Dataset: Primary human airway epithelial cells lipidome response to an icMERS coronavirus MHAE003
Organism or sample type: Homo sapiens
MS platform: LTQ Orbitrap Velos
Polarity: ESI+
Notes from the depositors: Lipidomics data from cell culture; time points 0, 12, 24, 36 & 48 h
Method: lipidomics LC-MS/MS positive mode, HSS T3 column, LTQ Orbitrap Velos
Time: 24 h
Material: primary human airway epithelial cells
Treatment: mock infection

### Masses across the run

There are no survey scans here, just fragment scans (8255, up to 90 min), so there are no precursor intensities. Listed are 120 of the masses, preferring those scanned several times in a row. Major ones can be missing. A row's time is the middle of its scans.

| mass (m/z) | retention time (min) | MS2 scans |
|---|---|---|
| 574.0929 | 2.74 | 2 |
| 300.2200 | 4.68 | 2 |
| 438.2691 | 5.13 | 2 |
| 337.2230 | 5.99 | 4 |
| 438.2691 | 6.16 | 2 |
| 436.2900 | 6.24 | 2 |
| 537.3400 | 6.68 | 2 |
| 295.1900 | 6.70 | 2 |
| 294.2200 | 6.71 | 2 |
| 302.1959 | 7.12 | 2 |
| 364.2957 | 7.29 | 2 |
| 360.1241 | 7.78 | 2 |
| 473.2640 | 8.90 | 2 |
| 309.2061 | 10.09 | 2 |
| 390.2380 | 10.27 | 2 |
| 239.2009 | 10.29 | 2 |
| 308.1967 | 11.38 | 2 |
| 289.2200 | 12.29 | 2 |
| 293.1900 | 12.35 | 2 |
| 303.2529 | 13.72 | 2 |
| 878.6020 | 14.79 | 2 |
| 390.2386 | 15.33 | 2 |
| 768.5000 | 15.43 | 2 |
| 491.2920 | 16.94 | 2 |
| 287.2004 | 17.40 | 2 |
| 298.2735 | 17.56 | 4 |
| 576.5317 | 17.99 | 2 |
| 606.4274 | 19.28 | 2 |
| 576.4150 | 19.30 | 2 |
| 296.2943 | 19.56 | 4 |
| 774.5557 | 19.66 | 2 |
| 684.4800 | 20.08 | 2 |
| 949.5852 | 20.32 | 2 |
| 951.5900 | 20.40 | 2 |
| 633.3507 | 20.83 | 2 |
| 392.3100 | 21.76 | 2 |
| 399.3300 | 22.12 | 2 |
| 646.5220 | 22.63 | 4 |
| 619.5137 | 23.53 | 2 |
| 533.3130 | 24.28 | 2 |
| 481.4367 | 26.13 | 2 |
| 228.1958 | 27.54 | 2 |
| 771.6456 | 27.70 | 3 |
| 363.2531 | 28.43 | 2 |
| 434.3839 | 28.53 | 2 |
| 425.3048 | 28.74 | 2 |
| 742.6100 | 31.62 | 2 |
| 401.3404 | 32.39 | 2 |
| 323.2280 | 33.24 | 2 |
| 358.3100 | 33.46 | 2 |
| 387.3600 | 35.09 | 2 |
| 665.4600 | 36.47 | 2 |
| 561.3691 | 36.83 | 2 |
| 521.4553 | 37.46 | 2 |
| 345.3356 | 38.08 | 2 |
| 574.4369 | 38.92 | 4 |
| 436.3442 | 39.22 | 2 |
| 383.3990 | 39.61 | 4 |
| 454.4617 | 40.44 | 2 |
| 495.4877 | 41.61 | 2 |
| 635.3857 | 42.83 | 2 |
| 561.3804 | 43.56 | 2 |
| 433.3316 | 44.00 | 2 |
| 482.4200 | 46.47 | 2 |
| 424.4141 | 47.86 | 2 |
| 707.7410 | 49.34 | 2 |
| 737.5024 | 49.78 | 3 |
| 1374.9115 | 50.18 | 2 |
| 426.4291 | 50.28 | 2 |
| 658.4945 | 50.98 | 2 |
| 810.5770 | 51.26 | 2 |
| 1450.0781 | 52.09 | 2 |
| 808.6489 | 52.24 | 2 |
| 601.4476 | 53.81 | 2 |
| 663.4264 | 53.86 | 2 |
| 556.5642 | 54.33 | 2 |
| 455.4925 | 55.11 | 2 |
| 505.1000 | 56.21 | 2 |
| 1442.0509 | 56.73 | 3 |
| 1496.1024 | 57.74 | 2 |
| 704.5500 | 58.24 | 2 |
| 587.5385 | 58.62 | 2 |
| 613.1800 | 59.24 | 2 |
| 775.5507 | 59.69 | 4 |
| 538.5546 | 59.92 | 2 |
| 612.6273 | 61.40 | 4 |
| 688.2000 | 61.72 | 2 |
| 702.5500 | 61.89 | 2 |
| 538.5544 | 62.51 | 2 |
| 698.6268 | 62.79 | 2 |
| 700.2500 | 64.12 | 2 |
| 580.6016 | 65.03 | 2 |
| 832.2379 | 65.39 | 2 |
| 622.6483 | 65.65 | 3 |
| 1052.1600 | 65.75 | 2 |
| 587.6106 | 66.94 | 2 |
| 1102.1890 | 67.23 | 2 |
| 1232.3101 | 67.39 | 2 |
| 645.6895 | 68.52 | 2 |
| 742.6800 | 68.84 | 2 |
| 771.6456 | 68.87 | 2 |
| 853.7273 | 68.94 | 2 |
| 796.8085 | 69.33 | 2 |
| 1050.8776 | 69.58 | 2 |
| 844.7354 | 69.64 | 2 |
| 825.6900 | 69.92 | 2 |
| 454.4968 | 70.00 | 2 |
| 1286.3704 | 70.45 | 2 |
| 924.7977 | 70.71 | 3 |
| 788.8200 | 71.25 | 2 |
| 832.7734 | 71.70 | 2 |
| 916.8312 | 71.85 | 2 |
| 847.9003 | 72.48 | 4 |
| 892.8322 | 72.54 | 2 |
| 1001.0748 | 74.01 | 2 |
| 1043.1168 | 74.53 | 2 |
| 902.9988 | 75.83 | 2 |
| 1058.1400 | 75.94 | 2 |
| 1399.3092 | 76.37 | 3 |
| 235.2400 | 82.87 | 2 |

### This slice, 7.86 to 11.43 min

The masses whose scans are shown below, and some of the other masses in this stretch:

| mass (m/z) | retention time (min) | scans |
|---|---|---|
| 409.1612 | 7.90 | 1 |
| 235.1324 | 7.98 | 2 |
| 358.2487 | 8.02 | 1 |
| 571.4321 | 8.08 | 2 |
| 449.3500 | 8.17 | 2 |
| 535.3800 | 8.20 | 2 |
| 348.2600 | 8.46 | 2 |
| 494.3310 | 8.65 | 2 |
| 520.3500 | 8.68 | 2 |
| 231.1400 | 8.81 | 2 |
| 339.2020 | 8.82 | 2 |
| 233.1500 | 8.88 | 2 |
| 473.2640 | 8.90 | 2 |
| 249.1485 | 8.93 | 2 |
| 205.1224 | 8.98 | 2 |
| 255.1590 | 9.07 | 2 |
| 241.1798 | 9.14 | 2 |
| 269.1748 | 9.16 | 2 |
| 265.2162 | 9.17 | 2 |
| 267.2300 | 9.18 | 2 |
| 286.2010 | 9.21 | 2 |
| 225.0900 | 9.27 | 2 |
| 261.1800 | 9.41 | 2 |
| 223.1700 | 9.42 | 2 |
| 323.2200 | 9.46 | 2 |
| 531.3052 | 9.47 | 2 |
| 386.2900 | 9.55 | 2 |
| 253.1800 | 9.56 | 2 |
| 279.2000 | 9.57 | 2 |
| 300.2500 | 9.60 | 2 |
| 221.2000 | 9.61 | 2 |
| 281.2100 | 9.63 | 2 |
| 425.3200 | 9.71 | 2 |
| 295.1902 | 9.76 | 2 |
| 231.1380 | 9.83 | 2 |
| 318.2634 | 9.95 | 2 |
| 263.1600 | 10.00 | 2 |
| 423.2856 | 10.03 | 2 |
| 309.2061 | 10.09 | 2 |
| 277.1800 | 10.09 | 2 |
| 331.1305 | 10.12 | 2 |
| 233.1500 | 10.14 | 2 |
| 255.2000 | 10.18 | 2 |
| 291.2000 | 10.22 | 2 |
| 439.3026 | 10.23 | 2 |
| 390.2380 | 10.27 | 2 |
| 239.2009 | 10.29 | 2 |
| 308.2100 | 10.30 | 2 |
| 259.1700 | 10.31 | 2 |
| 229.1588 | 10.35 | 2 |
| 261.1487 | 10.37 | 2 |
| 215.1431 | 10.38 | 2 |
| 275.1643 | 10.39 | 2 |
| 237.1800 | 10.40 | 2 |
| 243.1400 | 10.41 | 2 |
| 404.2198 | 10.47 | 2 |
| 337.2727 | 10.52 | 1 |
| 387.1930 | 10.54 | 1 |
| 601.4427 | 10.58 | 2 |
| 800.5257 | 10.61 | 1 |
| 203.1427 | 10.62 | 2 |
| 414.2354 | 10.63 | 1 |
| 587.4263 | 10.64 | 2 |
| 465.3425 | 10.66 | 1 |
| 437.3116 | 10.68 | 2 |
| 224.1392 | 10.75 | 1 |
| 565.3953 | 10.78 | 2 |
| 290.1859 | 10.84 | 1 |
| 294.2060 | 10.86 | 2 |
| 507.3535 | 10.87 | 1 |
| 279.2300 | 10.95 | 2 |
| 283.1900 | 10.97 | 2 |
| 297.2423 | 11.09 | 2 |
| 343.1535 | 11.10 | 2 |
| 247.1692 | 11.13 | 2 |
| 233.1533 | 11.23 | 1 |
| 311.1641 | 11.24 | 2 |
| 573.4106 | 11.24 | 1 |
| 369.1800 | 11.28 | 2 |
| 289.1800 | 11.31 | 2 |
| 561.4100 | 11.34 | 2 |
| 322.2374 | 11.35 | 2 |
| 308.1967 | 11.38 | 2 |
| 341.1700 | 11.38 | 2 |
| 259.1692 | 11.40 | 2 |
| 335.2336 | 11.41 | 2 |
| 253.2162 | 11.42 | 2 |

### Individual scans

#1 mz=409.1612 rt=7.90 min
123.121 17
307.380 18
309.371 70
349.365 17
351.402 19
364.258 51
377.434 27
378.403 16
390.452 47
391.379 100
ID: Tentative composition C22H26NaO6+. Some main peaks are unassigned, so the spectrum may be mixed.

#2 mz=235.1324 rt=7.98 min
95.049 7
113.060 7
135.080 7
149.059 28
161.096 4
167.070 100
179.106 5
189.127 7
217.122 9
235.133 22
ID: Composition C14H19O3+; not identified further.
Fragment ions:
  235.133: precursor
  217.122: C14H17O2+ (H2O lost)
  189.127: C13H17O+ (CH2O2 lost)
  179.106: C11H15O2+ (C3H4O lost)
  167.070: C9H11O3+ (C5H8 lost)
  161.096: C11H13O+ (C3H6O2 lost)
  149.059: C9H9O2+ (C5H10O lost)
  135.080: C9H11O+
  113.060: C6H9O2+
  95.049: C6H7O+

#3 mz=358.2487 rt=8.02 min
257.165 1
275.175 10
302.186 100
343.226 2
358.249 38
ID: Ion C21H32N3O2+, likely [M+H]+ of C21H31N3O2; structure open.
Fragment ions:
  358.249: precursor
  302.186: C17H24N3O2+ (C4H8 lost)
  275.175: C16H23N2O2+ (C5H9N lost)

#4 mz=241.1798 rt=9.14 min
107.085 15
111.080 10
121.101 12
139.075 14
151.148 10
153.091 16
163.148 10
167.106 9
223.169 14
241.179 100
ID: Composition C14H25O3+; not identified further.
Fragment ions:
  241.179: precursor
  223.169: C14H23O2+ (H2O lost)
  167.106: C10H15O2+ (C4H10O lost)
  163.148: C12H19+ (C2H6O3 lost)
  153.091: C9H13O2+ (C5H12O lost)
  151.148: C11H19+ (C3H6O3 lost)
  139.075: C8H11O2+
  121.101: C9H13+
  111.080: C7H11O+
  107.085: C8H11+

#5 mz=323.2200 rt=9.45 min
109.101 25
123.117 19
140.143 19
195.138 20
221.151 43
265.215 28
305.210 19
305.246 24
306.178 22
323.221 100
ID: Tentative composition C19H31O4+. This spectrum alone may not be enough to confirm it.
Fragment ions:
  323.221: precursor
  305.210: C19H29O3+ (H2O lost)
  265.215: C17H29O2+ (C2H2O2 lost)
  195.138: C12H19O2+
  123.117: C9H15+
  109.101: C8H13+

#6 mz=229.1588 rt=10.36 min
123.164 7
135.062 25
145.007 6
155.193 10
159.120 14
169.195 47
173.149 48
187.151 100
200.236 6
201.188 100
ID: Composition C16H21O+; not identified further. This scan alone may not settle the call. Some main peaks are unassigned, so the spectrum may be mixed.

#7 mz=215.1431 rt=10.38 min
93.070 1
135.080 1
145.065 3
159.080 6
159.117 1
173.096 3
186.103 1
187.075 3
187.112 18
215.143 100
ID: Composition C15H19O+; not identified further.
Fragment ions:
  215.143: precursor
  187.112: C13H15O+ (C2H4 lost)
  173.096: C12H13O+ (C3H6 lost)
  159.117: C12H15+ (C3H4O lost)
  159.080: C11H11O+ (C4H8 lost)
  145.065: C10H9O+ (C5H10 lost)
  135.080: C9H11O+ (C6H8 lost)
  93.070: C7H9+

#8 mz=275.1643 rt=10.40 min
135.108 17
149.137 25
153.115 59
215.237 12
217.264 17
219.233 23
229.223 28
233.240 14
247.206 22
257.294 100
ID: Composition C17H23O3+; not identified further. This scan alone may not settle the call. Some main peaks are unassigned, so the spectrum may be mixed.

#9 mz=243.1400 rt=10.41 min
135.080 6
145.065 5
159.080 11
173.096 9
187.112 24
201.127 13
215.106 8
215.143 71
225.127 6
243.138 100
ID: Ion C16H19O2+, likely [M+H]+ of C16H18O2; structure open.
Fragment ions:
  243.138: precursor
  225.127: C16H17O+ (H2O lost)
  215.143: C15H19O+ (CO lost)
  215.106: C14H15O2+ (C2H4 lost)
  201.127: C14H17O+ (C2H2O lost)
  187.112: C13H15O+ (C3H4O lost)
  173.096: C12H13O+ (C4H6O lost)
  159.080: C11H11O+ (C5H8O lost)
  145.065: C10H9O+ (C6H10O lost)
  135.080: C9H11O+

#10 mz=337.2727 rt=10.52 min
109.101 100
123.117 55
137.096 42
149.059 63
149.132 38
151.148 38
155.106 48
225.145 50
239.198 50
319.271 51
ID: By mass alone: 151.148 C11H19+, 149.132 C11H17+, 123.117 C9H15+, 109.101 C8H13+.

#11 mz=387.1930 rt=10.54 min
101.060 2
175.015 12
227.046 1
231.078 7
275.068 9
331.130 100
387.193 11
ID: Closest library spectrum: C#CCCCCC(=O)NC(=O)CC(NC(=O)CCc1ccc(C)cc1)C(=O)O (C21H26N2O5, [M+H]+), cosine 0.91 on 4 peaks; too weak to name it. Candidate ion formulas, none certain: C19H32O6P+ 0.26. Neutral losses: C4H8 to 331.130.

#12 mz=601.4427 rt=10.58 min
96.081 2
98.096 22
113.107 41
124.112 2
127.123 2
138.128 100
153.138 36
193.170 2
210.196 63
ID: By mass alone: 153.138 C9H17N2+, 138.128 C9H16N+, 113.107 C6H13N2+, 98.096 C6H12N+.

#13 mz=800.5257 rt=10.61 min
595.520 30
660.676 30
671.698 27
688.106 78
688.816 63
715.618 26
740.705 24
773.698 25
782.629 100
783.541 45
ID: Tentative composition C42H70N7O8+. Another ion of the same compound would help confirm this. Some main peaks are unassigned, so the spectrum may be mixed.

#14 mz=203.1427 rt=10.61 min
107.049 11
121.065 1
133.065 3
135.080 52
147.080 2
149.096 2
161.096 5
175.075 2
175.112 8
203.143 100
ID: Composition C14H19O+; not identified further.
Fragment ions:
  203.143: precursor
  175.112: C12H15O+ (C2H4 lost)
  161.096: C11H13O+ (C3H6 lost)
  149.096: C10H13O+ (C4H6 lost)
  147.080: C10H11O+ (C4H8 lost)
  135.080: C9H11O+ (C5H8 lost)
  133.065: C9H9O+ (C5H10 lost)
  107.049: C7H7O+ (C7H12 lost)

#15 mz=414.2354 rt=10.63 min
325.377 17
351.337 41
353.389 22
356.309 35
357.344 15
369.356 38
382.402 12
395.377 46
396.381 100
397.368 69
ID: Tentative composition C21H33N3NaO4+. Another ion of the same compound would help confirm this.

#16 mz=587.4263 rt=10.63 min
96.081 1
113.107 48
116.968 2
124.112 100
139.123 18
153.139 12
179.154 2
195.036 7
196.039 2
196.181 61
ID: By mass alone: 153.139 C9H17N2+, 139.123 C8H15N2+, 124.112 C8H14N+, 113.107 C6H13N2+.

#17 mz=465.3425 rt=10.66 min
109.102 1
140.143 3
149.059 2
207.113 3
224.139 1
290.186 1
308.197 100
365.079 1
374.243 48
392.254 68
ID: Candidate ion formulas, none certain: C25H45N4O4+ 0.32.

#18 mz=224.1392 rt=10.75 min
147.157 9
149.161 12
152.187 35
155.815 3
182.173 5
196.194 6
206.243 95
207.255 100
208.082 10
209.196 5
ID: Composition C11H18N3O2+; not identified further. This scan alone may not settle the call. Some main peaks are unassigned, so the spectrum may be mixed.

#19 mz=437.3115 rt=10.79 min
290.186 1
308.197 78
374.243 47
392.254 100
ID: Tentative composition C23H41N4O4+.
Fragment ions:
  392.254: C21H34N3O4+ (C2H7N lost)
  374.243: C21H32N3O3+
  308.197: C16H26N3O3+

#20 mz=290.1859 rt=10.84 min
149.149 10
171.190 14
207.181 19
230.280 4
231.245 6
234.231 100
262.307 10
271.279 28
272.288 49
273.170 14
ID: Tentative composition C16H24N3O2+. This scan alone may not settle the call. Some main peaks are unassigned, so the spectrum may be mixed.

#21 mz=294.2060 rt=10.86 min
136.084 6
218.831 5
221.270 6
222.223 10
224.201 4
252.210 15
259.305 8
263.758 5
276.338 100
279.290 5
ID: Tentative composition C17H28NO3+. Some main peaks are unassigned, so the spectrum may be mixed.

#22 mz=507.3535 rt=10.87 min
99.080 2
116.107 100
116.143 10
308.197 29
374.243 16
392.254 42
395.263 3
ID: Candidate ion formulas, none certain: C27H47N4O5+ 0.14. By mass alone: 116.143 C7H18N+.

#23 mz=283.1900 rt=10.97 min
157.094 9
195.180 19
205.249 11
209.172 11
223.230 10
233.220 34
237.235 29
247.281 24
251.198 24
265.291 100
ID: Tentative composition C16H27O4+. This scan alone may not settle the call. Some main peaks are unassigned, so the spectrum may be mixed.

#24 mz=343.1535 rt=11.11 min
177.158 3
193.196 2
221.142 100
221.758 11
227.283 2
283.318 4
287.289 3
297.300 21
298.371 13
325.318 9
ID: Composition C20H23O5+; not identified further. This scan alone may not settle the call. Some main peaks are unassigned, so the spectrum may be mixed.

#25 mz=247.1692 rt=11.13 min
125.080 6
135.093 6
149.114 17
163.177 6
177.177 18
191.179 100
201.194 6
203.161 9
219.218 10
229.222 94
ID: Composition C16H23O2+; not identified further. This scan alone may not settle the call. Some main peaks are unassigned, so the spectrum may be mixed.

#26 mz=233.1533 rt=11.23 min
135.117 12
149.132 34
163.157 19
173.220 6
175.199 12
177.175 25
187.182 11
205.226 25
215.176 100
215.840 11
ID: Composition C15H21O2+; not identified further. This scan alone may not settle the call. Some main peaks are unassigned, so the spectrum may be mixed.

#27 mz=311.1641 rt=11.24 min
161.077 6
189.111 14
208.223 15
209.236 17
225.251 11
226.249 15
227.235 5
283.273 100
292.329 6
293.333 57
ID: Composition C20H23O3+; not identified further. This scan alone may not settle the call. Some main peaks are unassigned, so the spectrum may be mixed.

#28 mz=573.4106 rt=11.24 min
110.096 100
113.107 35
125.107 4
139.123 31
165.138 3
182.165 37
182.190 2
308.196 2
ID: By mass alone: 139.123 C8H15N2+, 113.107 C6H13N2+, 110.096 C7H12N+.

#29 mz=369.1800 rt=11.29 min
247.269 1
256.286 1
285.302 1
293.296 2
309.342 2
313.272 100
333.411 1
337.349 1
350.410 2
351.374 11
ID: Tentative composition C21H25N2O4+. Some main peaks are unassigned, so the spectrum may be mixed.

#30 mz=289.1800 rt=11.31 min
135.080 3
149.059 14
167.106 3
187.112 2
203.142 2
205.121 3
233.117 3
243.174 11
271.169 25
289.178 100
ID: Composition C18H25O3+; not identified further. This scan alone may not settle the call.
Fragment ions:
  289.178: precursor
  271.169: C18H23O2+ (H2O lost)
  243.174: C17H23O+ (CH2O2 lost)
  233.117: C14H17O3+ (C4H8 lost)
  205.121: C13H17O2+ (C5H8O lost)
  203.142: C14H19O+ (C4H6O2 lost)
  187.112: C13H15O+
  167.106: C10H15O2+
  149.059: C9H9O2+
  135.080: C9H11O+

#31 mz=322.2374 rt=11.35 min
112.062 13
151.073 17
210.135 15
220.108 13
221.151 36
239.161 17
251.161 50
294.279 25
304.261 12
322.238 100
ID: Tentative composition C19H32NO3+. This scan alone may not settle the call.

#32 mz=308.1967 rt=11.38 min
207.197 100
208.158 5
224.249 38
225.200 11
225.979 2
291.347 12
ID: Ion C16H26N3O3+, likely [M+H]+ of C16H25N3O3; structure open. This scan alone may not settle the call.

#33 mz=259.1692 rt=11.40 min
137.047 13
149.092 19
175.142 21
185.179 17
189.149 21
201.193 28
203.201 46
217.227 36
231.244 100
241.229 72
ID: Composition C17H23O2+; not identified further. This scan alone may not settle the call. Some main peaks are unassigned, so the spectrum may be mixed.

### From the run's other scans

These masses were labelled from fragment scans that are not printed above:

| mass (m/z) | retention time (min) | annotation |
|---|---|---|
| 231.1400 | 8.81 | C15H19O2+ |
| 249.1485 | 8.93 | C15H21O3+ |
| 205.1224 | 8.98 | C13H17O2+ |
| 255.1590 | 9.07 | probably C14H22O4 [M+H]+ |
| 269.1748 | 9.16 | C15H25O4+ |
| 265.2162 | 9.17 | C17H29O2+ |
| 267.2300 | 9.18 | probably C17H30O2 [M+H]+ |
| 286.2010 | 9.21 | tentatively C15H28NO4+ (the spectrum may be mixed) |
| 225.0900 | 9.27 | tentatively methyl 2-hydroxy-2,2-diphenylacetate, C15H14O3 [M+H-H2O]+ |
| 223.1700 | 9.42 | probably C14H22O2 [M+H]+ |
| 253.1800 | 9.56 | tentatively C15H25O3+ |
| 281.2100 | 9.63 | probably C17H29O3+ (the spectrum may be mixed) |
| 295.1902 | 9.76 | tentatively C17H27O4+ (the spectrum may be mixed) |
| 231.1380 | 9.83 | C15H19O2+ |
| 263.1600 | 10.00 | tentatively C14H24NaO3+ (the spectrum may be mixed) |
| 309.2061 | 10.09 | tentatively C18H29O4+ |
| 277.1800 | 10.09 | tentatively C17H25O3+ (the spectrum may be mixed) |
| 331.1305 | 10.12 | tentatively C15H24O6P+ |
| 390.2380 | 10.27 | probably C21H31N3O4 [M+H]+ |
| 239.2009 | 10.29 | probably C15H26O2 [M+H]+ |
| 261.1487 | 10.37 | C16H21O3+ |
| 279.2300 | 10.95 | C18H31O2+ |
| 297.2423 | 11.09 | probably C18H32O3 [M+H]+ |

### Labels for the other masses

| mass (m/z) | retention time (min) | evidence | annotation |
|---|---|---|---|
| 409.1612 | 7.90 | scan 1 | tentatively C22H26NaO6+ (the spectrum may be mixed) |
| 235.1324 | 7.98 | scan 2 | C14H19O3+ |
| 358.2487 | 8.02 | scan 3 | probably C21H31N3O2 [M+H]+ |
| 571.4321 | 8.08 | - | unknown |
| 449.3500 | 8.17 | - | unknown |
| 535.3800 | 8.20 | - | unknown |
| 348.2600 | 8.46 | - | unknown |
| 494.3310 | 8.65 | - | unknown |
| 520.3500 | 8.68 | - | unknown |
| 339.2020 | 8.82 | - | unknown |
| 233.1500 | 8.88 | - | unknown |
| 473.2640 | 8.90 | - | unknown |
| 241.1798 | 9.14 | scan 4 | C14H25O3+ |
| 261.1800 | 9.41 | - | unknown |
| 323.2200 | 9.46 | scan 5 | tentatively C19H31O4+ |
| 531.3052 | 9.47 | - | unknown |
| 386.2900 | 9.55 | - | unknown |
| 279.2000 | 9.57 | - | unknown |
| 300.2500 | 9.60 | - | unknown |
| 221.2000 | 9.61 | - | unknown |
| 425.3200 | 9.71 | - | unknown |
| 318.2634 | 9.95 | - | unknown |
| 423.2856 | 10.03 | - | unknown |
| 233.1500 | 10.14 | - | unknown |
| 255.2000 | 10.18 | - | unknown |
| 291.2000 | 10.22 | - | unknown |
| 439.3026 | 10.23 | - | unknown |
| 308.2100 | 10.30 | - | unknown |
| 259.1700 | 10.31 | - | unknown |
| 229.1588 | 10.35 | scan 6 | probably C16H21O+ (the spectrum may be mixed) |
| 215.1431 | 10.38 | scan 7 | C15H19O+ |
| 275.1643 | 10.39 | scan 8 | probably C17H23O3+ (the spectrum may be mixed) |
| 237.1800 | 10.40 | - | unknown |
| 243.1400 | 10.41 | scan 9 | probably C16H18O2 [M+H]+ |
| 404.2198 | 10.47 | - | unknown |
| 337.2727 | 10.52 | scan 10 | unknown |
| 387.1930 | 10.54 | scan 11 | unknown |
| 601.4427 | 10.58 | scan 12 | unknown |
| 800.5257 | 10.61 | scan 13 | tentatively C42H70N7O8+ (the spectrum may be mixed) |
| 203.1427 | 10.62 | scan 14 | C14H19O+ |
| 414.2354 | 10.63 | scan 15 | tentatively C21H33N3NaO4+ |
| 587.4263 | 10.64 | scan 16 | unknown |
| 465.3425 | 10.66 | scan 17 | unknown |
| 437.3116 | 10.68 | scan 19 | tentatively C23H41N4O4+ |
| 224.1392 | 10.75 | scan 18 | probably C11H18N3O2+ (the spectrum may be mixed) |
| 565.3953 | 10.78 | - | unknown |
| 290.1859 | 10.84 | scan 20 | tentatively C16H24N3O2+ (the spectrum may be mixed) |
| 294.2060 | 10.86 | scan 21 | tentatively C17H28NO3+ (the spectrum may be mixed) |
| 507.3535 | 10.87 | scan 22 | unknown |
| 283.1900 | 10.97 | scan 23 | tentatively C16H27O4+ (the spectrum may be mixed) |
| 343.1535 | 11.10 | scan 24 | probably C20H23O5+ (the spectrum may be mixed) |
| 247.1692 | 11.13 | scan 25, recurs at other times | probably C16H23O2+ (the spectrum may be mixed) (perhaps background, or a peak's tail) |
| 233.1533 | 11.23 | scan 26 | probably C15H21O2+ (the spectrum may be mixed) |
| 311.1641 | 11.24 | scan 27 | probably C20H23O3+ (the spectrum may be mixed) |
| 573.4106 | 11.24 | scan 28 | unknown |
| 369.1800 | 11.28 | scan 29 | tentatively C21H25N2O4+ (the spectrum may be mixed) |
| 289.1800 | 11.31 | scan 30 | probably C18H25O3+ |
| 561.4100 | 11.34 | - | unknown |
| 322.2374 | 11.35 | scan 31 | tentatively C19H32NO3+ |
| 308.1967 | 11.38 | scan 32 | probably C16H25N3O3 [M+H]+ |
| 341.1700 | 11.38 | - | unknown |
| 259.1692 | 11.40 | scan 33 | probably C17H23O2+ (the spectrum may be mixed) |
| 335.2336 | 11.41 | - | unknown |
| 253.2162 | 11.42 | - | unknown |